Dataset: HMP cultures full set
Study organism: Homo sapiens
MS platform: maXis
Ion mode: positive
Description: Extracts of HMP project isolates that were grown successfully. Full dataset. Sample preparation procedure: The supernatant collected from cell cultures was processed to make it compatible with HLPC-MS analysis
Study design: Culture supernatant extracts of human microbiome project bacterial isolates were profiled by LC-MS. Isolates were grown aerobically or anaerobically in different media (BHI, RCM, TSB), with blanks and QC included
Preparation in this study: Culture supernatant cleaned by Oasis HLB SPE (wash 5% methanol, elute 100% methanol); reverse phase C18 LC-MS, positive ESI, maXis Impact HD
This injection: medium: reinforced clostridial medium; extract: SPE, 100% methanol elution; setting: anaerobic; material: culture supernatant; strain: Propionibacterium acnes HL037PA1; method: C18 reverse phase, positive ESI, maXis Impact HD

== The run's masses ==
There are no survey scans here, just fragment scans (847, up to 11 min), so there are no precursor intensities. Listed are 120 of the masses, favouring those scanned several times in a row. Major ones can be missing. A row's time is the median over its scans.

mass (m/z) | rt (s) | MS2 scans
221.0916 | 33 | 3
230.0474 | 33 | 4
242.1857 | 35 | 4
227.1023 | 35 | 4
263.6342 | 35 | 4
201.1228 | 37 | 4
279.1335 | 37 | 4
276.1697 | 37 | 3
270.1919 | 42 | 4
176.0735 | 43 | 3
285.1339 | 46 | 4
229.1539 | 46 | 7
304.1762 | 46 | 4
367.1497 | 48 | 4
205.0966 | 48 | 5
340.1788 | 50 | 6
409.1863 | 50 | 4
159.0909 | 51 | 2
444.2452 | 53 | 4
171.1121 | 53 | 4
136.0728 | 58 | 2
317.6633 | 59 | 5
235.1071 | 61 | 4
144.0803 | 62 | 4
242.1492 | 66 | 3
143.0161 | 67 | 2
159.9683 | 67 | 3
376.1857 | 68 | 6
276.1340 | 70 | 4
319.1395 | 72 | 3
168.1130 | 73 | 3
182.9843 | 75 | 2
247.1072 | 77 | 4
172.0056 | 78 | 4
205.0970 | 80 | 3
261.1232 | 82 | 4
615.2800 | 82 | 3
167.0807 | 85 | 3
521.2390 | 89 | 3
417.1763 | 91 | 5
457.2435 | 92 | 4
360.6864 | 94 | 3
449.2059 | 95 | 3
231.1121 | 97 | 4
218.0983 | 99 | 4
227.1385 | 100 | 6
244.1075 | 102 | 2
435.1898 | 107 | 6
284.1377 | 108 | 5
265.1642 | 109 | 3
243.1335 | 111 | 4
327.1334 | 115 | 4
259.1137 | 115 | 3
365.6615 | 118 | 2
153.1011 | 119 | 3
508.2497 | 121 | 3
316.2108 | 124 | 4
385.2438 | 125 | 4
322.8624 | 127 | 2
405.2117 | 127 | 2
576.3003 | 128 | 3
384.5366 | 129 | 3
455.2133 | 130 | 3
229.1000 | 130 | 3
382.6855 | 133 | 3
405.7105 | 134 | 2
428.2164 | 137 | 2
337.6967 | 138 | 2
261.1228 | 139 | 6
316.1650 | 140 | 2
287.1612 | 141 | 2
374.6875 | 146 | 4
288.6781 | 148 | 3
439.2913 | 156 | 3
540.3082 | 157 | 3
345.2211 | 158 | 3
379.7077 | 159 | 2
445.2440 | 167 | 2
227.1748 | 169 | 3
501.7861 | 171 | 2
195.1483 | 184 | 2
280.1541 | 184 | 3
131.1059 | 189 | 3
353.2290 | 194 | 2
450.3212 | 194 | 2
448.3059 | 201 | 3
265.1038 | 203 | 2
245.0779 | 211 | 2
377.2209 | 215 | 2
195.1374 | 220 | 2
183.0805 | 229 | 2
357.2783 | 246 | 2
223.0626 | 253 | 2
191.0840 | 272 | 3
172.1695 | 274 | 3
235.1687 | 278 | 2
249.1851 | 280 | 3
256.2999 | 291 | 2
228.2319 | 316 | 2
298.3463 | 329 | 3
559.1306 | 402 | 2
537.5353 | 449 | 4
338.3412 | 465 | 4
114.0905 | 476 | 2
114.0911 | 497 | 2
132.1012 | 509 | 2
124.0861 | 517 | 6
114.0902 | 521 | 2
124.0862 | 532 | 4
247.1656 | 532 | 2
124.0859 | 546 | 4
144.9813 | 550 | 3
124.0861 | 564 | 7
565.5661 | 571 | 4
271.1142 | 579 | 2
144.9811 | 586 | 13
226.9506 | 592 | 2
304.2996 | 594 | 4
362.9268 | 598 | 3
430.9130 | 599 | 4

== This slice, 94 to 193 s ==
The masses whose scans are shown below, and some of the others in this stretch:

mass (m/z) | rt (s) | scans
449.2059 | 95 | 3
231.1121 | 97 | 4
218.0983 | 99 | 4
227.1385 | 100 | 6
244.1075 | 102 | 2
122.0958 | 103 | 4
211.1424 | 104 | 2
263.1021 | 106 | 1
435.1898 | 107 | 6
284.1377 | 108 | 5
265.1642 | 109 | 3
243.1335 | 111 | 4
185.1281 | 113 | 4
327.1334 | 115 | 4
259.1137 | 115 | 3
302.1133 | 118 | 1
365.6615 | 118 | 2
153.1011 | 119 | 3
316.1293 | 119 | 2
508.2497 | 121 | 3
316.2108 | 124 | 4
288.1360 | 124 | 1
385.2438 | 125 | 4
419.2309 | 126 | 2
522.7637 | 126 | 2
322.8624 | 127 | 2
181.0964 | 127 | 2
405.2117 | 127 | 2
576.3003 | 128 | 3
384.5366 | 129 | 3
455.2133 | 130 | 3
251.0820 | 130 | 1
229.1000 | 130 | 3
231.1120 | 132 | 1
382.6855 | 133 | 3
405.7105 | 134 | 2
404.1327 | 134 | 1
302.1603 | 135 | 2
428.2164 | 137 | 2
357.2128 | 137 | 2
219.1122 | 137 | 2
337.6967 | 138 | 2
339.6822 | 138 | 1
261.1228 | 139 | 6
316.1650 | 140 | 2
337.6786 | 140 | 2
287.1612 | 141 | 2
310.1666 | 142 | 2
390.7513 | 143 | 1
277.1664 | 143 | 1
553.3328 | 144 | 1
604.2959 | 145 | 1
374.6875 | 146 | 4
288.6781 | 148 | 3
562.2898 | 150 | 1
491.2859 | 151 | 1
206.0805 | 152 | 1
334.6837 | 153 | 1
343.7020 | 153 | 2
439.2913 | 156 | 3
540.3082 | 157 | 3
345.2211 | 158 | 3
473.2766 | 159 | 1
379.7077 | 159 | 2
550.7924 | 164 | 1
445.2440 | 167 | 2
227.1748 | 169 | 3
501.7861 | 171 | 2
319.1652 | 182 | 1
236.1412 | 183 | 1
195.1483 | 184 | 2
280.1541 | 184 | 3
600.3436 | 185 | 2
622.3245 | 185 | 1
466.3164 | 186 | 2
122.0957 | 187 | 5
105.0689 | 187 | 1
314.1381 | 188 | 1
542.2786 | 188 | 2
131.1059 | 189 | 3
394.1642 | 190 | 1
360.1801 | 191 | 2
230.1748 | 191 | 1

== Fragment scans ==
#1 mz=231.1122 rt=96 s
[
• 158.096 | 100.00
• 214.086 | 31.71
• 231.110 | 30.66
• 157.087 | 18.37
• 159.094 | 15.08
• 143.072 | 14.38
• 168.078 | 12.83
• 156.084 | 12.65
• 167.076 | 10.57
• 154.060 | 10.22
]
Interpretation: Likely formula C13H14N2O2 ([M+H]+, ion C13H15N2O2+). Estimated probability 0.82.
Chance of each structure for C13H14N2O2 [M+H]+: Tetrahydroharman-3-carboxylic acid, CC1NC(C(=O)O)Cc2c1[nH]c1ccccc21 0.14 | none of these 0.86
Annotated peaks: 143.072: C10H9N+• | 157.087: C11H11N+• | 158.096: C11H12N+ | 214.086: C13H12NO2+ | 231.110: C13H15N2O2+ (precursor)

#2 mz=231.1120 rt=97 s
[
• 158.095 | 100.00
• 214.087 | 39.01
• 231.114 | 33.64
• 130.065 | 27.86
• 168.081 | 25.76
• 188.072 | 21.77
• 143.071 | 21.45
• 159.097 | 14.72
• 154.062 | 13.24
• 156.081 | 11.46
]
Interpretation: [M+H]+ of C13H14N2O2, probably Tetrahydroharman-3-carboxylic acid, CC1NC(C(=O)O)Cc2c1[nH]c1ccccc21. Estimated probability 0.71.
Chance of each structure for C13H14N2O2 [M+H]+: Tetrahydroharman-3-carboxylic acid, CC1NC(C(=O)O)Cc2c1[nH]c1ccccc21 0.71 | none of these 0.29
Annotated peaks: 130.065: C9H8N+ indolylmethyl (quinolinium) | 143.071: C10H9N+• | 156.081: C11H10N+ | 158.095: C11H12N+ | 168.081: C12H10N+ | 214.087: C13H12NO2+ | 231.114: C13H15N2O2+ (precursor)

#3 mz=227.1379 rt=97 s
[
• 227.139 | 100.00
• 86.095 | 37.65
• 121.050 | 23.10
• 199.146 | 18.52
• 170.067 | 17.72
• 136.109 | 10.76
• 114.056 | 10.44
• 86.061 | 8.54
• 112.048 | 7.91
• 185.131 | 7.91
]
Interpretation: Tentative composition C11H19N2O3+.

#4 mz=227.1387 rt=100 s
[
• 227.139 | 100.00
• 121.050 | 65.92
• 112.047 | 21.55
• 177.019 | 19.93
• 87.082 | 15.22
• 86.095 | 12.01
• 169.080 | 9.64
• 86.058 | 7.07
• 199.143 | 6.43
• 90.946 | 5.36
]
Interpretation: Ion formula C11H19N2O3+; adduct and structure open. This scan alone may not settle the call.

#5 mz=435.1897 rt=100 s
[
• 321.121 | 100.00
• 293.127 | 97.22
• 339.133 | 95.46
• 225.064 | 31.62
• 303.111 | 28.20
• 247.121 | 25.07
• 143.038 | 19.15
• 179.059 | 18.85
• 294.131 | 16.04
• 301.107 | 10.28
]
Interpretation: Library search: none. Formula: undetermined.

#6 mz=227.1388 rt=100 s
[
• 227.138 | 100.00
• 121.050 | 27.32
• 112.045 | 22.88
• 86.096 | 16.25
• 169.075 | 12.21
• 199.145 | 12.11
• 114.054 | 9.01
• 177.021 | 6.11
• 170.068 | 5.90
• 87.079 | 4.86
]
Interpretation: Ion formula C11H19N2O3+; adduct and structure open. This scan alone may not settle the call.

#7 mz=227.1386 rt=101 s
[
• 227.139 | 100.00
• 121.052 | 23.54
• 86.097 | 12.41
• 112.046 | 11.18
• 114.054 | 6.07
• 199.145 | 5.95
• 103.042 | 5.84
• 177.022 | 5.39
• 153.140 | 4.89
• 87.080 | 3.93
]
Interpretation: Likely formula C11H18N2O3 ([M+H]+, ion C11H19N2O3+). Estimated probability 0.84. Class: Carboxylic acids and derivatives.
Chance of each structure for C11H18N2O3 [M+H]+: cyclo(L-Leu-L-4-Hyp), CC(C)CC1NC(=O)C2CC(O)CN2C1=O 0.07 | CCC(C)C1NC(=O)C2CC(O)CN2C1=O 0.05 | CCC(C)C1NC(=O)C2C(O)CCN2C1=O 0.05 | CC(C)CC1NC(=O)C2C(O)CCN2C1=O 0.04 | none of these 0.79
Annotated peaks: 86.097: C5H12N+ | 87.080: C5H11O+ | 103.042: C7H5N+• | 114.054: C5H8NO2+ | 121.052: C7H7NO+• | 199.145: C10H19N2O2+ | 227.139: C11H19N2O3+ (precursor)

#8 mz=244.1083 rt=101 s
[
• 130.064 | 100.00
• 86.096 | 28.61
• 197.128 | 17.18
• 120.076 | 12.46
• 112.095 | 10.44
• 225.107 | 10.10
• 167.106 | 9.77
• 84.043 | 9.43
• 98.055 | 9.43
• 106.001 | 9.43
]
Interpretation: Likely formula C13H13N3O2 ([M+H]+, ion C13H14N3O2+). Estimated probability 0.81.
Annotated peaks: 84.043: C4H6NO+ | 130.064: C9H8N+

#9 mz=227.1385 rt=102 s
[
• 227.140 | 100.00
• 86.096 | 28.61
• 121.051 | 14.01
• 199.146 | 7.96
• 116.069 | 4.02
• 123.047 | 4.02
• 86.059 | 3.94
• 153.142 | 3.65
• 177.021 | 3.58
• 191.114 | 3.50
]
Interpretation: Likely formula C11H18N2O3 ([M+H]+, ion C11H19N2O3+). Estimated probability 0.82. Class: Carboxylic acids and derivatives.
Chance of each structure for C11H18N2O3 [M+H]+: cyclo(L-Leu-L-4-Hyp), CC(C)CC1NC(=O)C2CC(O)CN2C1=O 0.17 | 2-(but-3-ynylcarbamoylamino)-4-methylpentanoic acid, C#CCCNC(=O)NC(CC(C)C)C(=O)O 0.03 | CC(C)CC1N=C(O)C2CCC(O)N2C1=O 0.03 | none of these 0.77
Annotated peaks: 86.059: C4H8NO+ | 86.096: C5H12N+ | 116.069: C5H10NO2+ | 121.051: C7H7NO+• | 227.140: C11H19N2O3+ (precursor)

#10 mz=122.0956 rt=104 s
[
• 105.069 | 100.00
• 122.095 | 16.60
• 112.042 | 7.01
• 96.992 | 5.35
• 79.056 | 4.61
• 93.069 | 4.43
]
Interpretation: Tentative composition C8H12N+. Estimated probability 0.85.
Annotated peaks: 93.069: C7H9+ | 105.069: C8H9+ | 122.095: C8H12N+ (precursor)

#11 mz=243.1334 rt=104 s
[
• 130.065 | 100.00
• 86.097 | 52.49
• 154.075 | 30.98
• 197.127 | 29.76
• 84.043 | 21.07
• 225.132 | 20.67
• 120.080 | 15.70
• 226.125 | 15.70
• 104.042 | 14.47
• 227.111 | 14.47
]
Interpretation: Tentative composition C11H19N2O4+. Estimated probability 0.60. Class: Carboxylic acids and derivatives.
Annotated peaks: 84.043: C4H6NO+ | 86.097: C5H12N+ | 120.080: C8H10N+ | 130.065: C9H8N+ | 197.127: C10H17N2O2+

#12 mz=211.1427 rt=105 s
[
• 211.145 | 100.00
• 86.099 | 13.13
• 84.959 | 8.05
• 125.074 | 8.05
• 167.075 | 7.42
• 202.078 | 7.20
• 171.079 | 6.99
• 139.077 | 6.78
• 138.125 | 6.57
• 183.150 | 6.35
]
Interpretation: Ion formula C11H19N2O2+; adduct and structure open. This scan alone may not settle the call.

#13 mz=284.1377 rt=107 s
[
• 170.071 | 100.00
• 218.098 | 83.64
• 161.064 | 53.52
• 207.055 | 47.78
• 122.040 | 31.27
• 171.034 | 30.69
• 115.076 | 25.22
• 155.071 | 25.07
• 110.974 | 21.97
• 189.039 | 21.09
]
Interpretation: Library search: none. Formula: undetermined. Fragments with one fitting formula: 115.076 C6H11O2+.

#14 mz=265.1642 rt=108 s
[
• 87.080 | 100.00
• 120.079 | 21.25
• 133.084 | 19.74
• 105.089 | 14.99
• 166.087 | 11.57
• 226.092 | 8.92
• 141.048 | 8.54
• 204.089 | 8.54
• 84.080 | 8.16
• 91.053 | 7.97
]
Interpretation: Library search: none. Tentative formulas, best first: C12H25O6+ 0.08. Fragments with one fitting formula: 84.080 C5H10N+.

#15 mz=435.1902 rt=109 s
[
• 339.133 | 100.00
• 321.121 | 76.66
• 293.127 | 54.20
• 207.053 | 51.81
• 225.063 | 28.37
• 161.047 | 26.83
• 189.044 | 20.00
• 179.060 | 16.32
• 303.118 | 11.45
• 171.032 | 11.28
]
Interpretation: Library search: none. Tentative formulas, best first: C25H27N2O5+ 0.13.

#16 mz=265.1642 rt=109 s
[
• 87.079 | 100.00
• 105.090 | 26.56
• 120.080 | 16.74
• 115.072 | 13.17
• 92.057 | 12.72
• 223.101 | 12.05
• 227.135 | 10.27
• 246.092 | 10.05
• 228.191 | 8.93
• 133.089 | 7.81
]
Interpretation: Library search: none. Formula: undetermined. Fragments with one fitting formula: 120.080 C8H10N+, 105.090 C5H13O2+. Often a marker: 120.080 (phenylalanine immonium); isomers are possible.

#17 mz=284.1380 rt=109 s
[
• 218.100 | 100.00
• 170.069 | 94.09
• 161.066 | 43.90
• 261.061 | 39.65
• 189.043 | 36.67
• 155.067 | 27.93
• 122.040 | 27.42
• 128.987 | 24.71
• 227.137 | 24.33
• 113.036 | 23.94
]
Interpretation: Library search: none. Formula: undetermined.

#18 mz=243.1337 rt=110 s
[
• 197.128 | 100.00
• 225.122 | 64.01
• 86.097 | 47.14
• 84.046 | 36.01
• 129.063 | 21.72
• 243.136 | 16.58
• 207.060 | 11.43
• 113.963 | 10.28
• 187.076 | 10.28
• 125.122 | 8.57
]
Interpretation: Likely formula C11H18N2O4 ([M+H]+, ion C11H19N2O4+). This scan alone may not settle the call. Estimated probability 0.87.
Chance of each structure for C11H18N2O4 [M+H]+: Pyroglutamylleucine, CC(C)CC(NC(=O)C1CCC(=O)N1)C(=O)O 0.29 | PyroglutamylIsoleucine, CCC(C)C(NC(=O)C1CCC(=O)N1)C(=O)O 0.11 | none of these 0.60
Annotated peaks: 86.097: C5H12N+ | 197.128: C10H17N2O2+ | 225.122: C11H17N2O3+ | 243.136: C11H19N2O4+ (precursor)

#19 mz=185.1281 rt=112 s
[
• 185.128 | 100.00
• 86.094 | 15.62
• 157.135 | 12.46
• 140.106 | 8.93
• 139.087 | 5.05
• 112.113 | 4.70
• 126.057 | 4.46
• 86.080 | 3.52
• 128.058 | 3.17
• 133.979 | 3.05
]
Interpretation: Likely formula C9H16N2O2 ([M+H]+, ion C9H17N2O2+).

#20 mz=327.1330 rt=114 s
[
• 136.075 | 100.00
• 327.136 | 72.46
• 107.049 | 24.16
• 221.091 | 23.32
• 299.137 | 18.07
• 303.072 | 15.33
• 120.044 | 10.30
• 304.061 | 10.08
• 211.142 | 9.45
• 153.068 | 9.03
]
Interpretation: Likely formula C18H18N2O4 ([M+H]+, ion C18H19N2O4+). Estimated probability 0.89.
Chance of each structure for C18H18N2O4 [M+H]+: O=C1NC(Cc2ccc(O)cc2)C(=O)NC1Cc1ccc(O)cc1 0.49 | none of these 0.51
Annotated peaks: 107.049: C7H7O+ | 120.044: C7H6NO+ | 136.075: C8H10NO+ | 221.091: C11H13N2O3+ | 299.137: C17H19N2O3+ | 327.136: C18H19N2O4+ (precursor)

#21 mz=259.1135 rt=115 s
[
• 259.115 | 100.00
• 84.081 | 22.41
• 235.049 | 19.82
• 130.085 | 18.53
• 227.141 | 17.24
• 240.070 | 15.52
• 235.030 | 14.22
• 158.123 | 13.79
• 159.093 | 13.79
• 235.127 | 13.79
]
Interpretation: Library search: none. Formula: undetermined. Fragments with one fitting formula: 84.081 C5H10N+. Often a marker: 84.081 (lysine or pipecolate immonium); isomers are possible.

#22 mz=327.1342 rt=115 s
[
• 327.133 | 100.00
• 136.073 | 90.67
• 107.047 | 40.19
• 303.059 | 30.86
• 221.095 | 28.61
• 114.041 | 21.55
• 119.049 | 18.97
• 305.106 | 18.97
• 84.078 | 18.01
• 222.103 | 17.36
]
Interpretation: Likely formula C18H18N2O4 ([M+H]+, ion C18H19N2O4+). Estimated probability 0.73. Class: Carboxylic acids and derivatives.
Chance of each structure for C18H18N2O4 [M+H]+: O=C1NC(Cc2ccc(O)cc2)C(=O)NC1Cc1ccc(O)cc1 0.49 | none of these 0.51
Annotated peaks: 119.049: C8H7O+ | 221.095: C16H13O+ | 222.103: C16H14O+• | 327.133: C18H19N2O4+ (precursor)

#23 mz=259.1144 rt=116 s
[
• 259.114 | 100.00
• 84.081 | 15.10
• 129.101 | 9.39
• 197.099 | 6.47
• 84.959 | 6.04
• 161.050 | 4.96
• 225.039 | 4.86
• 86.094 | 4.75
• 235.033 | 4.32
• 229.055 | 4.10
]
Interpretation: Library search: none. Formula: undetermined.

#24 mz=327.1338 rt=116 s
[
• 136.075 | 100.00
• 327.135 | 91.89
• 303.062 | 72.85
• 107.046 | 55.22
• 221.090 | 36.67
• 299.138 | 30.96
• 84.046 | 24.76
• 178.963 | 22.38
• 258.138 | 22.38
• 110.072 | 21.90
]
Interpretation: Tentative composition C18H19N2O4+.

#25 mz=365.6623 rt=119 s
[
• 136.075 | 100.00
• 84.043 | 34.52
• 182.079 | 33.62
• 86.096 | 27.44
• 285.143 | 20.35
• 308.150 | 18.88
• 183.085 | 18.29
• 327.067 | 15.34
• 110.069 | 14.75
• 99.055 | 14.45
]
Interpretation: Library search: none. Formula: undetermined. Fragments with one fitting formula: 99.055 C4H7N2O+, 86.096 C5H12N+. Often a marker: 86.096 (leucine or isoleucine immonium); isomers are possible.

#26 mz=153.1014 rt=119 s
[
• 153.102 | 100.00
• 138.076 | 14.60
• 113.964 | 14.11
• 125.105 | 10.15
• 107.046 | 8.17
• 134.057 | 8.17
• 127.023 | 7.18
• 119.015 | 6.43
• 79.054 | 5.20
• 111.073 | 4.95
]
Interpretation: Likely formula C8H12N2O ([M+H]+, ion C8H13N2O+).

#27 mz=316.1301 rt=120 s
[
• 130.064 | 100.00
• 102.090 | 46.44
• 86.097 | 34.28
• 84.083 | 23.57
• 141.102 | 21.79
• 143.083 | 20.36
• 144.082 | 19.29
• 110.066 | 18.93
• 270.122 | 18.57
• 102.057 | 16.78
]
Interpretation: Tentative composition C16H18N3O4+. This scan alone may not settle the call.

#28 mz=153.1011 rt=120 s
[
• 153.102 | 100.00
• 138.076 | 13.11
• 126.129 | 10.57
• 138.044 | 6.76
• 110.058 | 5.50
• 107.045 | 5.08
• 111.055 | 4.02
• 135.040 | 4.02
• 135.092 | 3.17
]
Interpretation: Tentative composition C8H13N2O+. This scan alone may not settle the call.

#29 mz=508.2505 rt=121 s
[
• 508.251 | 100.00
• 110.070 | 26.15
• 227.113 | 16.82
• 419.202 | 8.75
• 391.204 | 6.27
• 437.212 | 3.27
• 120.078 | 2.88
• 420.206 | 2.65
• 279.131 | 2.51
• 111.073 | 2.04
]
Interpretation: Likely formula C22H33N7O7 ([M+H]+, ion C22H34N7O7+). Estimated probability 0.90.
Chance of each structure for C22H33N7O7 [M+H]+: CC(C)CC(NC(=O)CNC(=O)C1CCC(=O)N1)C(=O)NC(Cc1cnc[nH]1)C(=O)NC(C)C(=O)O (in silico) 0.07 | CCC(C)C(NC(=O)CNC(=O)C1CCC(=O)N1)C(=O)NC(Cc1cnc[nH]1)C(=O)NC(C)C(=O)O (in silico) 0.05 | none of these 0.88
Annotated peaks: 391.204: C15H29N5O7+• | 419.202: C19H27N6O5+ | 437.212: C19H29N6O6+ | 508.251: C22H34N7O7+ (precursor)

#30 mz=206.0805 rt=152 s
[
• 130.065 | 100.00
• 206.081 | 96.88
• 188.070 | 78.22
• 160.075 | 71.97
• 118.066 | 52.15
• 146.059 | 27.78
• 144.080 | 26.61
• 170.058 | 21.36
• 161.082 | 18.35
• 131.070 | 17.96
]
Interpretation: Neutral formula C11H11NO3 ([M+H]+); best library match Indolelactic acid, SMILES c1[nH]c2ccccc2c1CC(O)C(=O)O. Belongs to Organoheterocyclic compounds > Indoles and derivatives.
Annotated peaks: 118.066: C8H8N+ (piece *c1c[nH]c2ccccc12) | 130.065: C9H8N+ indolylmethyl (quinolinium) | 144.080: C10H10N+ | 146.059: C9H8NO+ | 160.075: C10H10NO+ | 188.070: C11H10NO2+ | 206.081: C11H12NO3+ (precursor)

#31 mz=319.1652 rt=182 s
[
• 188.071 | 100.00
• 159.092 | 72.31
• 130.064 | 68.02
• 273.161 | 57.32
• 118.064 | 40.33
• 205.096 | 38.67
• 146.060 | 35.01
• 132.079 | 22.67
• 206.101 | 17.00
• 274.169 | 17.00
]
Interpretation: Likely formula C17H22N2O4 ([M+H]+, ion C17H23N2O4+). Estimated probability 1.00.
Chance of each structure for C17H22N2O4 [M+H]+: 2-(6-hydroxyhexanoylamino)-3-(1H-indol-3-yl)propanoic acid, O=C(CCCCCO)NC(Cc1c[nH]c2ccccc12)C(=O)O 0.42 | O=CN(CCc1c[nH]c2ccc(O)cc12)C(=O)CCCCCO 0.04 | CC(C)CC(O)C(=O)NC(Cc1c[nH]c2ccccc12)C(=O)O (in silico) 0.03 | none of these 0.51
Annotated peaks: 118.064: C8H8N+ | 130.064: C9H8N+ | 132.079: C9H10N+ | 146.060: C9H8NO+ | 159.092: C10H11N2+ | 188.071: C11H10NO2+ | 205.096: C11H13N2O2+ | 274.169: C16H22N2O2+•

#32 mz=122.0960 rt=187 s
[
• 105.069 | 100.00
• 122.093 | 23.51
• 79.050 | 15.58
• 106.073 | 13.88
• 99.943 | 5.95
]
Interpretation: Tentative composition C8H12N+. This scan alone may not settle the call. Estimated probability 0.79.
Annotated peaks: 105.069: C8H9+

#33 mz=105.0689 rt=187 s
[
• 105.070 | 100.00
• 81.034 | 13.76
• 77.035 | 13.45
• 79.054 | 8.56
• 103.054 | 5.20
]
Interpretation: Tentative composition C8H9+. This scan alone may not settle the call.

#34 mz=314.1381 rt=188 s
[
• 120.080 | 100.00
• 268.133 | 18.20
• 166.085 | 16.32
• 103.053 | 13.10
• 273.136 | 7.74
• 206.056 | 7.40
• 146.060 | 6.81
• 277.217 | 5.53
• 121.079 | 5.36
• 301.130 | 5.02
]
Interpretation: Likely formula C18H19NO4 ([M+H]+, ion C18H20NO4+). Estimated probability 0.96.
Annotated peaks: 103.053: C8H7+ | 120.080: C8H10N+ | 146.060: C9H8NO+ | 166.085: C9H12NO2+ | 268.133: C17H18NO2+

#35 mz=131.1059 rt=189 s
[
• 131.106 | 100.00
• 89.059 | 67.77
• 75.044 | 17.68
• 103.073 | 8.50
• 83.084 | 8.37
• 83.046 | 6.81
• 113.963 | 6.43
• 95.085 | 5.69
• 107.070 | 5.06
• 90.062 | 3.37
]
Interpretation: Likely formula C7H14O2 ([M+H]+, ion C7H15O2+). Estimated probability 0.92. Class: Fatty Acyls. This scan alone may not settle the call.
Chance of each structure for C7H14O2 [M+H]+: Heptanoate, CCCCCCC(=O)O 0.32 | 2-methylhexanoic acid, CCCCC(C)C(=O)O 0.05 | 5-methylhexanoic acid, CC(C)CCCC(=O)O 0.04 | CCCC(C)CC(=O)O 0.04 | Methyl hexanoate, CCCCCC(=O)OC 0.03 | none of these 0.52
Annotated peaks: 75.044: C3H7O2+ | 83.084: C6H11+ | 95.085: C7H11+ | 131.106: C7H15O2+ (precursor)

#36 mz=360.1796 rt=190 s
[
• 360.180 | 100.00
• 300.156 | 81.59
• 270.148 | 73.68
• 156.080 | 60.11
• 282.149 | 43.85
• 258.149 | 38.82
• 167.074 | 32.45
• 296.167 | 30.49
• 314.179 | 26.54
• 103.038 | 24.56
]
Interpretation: Likely formula C20H25NO5 ([M+H]+, ion C20H26NO5+). Estimated probability 0.82.
Annotated peaks: 103.038: C4H7O3+ | 156.080: C11H10N+ | 167.074: C12H9N+• | 258.149: C16H20NO2+ | 270.148: C17H20NO2+ | 282.149: C18H20NO2+

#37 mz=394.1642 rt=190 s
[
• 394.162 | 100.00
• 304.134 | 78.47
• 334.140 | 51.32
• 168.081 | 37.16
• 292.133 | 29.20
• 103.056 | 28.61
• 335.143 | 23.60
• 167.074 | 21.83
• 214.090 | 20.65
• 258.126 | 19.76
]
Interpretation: Tentative composition C23H24NO5+. This scan alone may not settle the call.

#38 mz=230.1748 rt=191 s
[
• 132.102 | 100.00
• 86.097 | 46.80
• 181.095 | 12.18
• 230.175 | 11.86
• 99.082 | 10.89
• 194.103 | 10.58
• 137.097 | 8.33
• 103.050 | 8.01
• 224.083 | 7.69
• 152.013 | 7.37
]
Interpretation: Likely formula C12H23NO3 ([M+H]+, ion C12H24NO3+). This scan alone may not settle the call. Estimated probability 0.92.
Annotated peaks: 86.097: C5H12N+ | 132.102: C6H14NO2+ | 137.097: C9H13O+ | 230.175: C12H24NO3+ (precursor)

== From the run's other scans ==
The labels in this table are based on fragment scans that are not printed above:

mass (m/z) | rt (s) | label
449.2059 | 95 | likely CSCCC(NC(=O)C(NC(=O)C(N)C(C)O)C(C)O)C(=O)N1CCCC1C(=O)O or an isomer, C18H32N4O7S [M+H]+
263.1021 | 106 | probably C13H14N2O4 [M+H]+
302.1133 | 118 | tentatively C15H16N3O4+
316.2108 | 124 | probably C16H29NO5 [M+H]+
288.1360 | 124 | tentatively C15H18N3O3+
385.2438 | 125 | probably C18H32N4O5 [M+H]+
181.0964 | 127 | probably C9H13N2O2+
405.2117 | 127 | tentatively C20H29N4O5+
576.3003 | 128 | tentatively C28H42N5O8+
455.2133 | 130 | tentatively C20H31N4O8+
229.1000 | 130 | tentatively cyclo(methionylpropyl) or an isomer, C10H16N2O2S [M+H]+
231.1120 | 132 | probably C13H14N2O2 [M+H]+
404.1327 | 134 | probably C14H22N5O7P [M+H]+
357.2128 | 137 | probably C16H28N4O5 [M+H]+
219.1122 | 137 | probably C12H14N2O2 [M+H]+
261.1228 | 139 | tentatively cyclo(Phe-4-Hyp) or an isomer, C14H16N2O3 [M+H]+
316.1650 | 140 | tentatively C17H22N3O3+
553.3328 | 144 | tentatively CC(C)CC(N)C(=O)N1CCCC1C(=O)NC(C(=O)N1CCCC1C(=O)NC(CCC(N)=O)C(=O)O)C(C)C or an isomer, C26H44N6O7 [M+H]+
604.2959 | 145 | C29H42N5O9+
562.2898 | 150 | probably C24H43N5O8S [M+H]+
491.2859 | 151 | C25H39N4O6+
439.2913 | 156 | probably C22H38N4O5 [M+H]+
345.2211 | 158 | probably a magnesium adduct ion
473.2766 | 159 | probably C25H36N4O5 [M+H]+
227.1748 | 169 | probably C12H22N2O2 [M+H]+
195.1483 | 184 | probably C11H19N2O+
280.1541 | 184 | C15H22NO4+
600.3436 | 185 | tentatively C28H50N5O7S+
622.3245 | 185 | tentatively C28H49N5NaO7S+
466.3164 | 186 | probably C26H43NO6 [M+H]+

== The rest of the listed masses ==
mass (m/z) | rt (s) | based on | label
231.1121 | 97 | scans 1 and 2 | likely Tetrahydroharman-3-carboxylic acid, C13H14N2O2 [M+H]+
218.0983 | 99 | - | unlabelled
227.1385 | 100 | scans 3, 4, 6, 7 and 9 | probably C11H18N2O3 [M+H]+
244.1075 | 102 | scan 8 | probably C13H13N3O2 [M+H]+
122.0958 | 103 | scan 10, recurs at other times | tentatively C8H12N+ (perhaps background, or a peak's tail)
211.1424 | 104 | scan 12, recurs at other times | probably C11H19N2O2+ (perhaps background, or a peak's tail)
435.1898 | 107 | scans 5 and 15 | unlabelled
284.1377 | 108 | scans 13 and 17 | unlabelled
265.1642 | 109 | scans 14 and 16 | unlabelled
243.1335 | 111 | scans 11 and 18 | probably C11H18N2O4 [M+H]+
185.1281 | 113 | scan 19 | probably C9H16N2O2 [M+H]+
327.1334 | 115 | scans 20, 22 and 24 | probably C18H18N2O4 [M+H]+
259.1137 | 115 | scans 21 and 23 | unlabelled
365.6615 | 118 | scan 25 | unlabelled
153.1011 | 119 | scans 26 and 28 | probably C8H12N2O [M+H]+
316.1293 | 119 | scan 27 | tentatively C16H18N3O4+
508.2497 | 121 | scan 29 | probably C22H33N7O7 [M+H]+
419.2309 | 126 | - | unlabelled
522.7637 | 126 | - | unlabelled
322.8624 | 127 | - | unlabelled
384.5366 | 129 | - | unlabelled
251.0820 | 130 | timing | probably [M+Na]+ of the molecule that gives 229.1000 (tentatively cyclo(methionylpropyl) or an isomer)
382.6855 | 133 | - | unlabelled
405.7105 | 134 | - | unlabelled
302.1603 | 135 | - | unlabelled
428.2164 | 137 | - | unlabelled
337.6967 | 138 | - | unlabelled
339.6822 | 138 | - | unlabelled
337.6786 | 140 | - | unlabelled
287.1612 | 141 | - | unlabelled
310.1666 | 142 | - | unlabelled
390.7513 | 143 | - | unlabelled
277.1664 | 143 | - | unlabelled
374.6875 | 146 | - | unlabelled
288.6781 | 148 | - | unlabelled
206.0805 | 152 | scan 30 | putatively Indolelactic acid, C11H11NO3 [M+H]+
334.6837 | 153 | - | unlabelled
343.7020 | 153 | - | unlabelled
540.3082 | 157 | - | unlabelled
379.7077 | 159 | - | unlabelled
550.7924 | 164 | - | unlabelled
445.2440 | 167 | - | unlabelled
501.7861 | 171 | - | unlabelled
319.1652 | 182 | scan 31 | probably C17H22N2O4 [M+H]+
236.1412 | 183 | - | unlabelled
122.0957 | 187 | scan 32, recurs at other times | tentatively C8H12N+ (perhaps background, or a peak's tail)
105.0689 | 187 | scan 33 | tentatively C8H9+
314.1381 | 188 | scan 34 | probably C18H19NO4 [M+H]+
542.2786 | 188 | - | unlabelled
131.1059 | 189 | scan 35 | probably C7H14O2 [M+H]+
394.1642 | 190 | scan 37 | tentatively C23H24NO5+
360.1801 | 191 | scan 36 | probably C20H25NO5 [M+H]+
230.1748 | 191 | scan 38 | probably C12H23NO3 [M+H]+

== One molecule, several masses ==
- At 130 s, 2 masses probably come from one molecule, tentatively cyclo(methionylpropyl) or an isomer (C10H16N2O2S): 229.1000 [M+H]+ and 251.0820 [M+Na]+.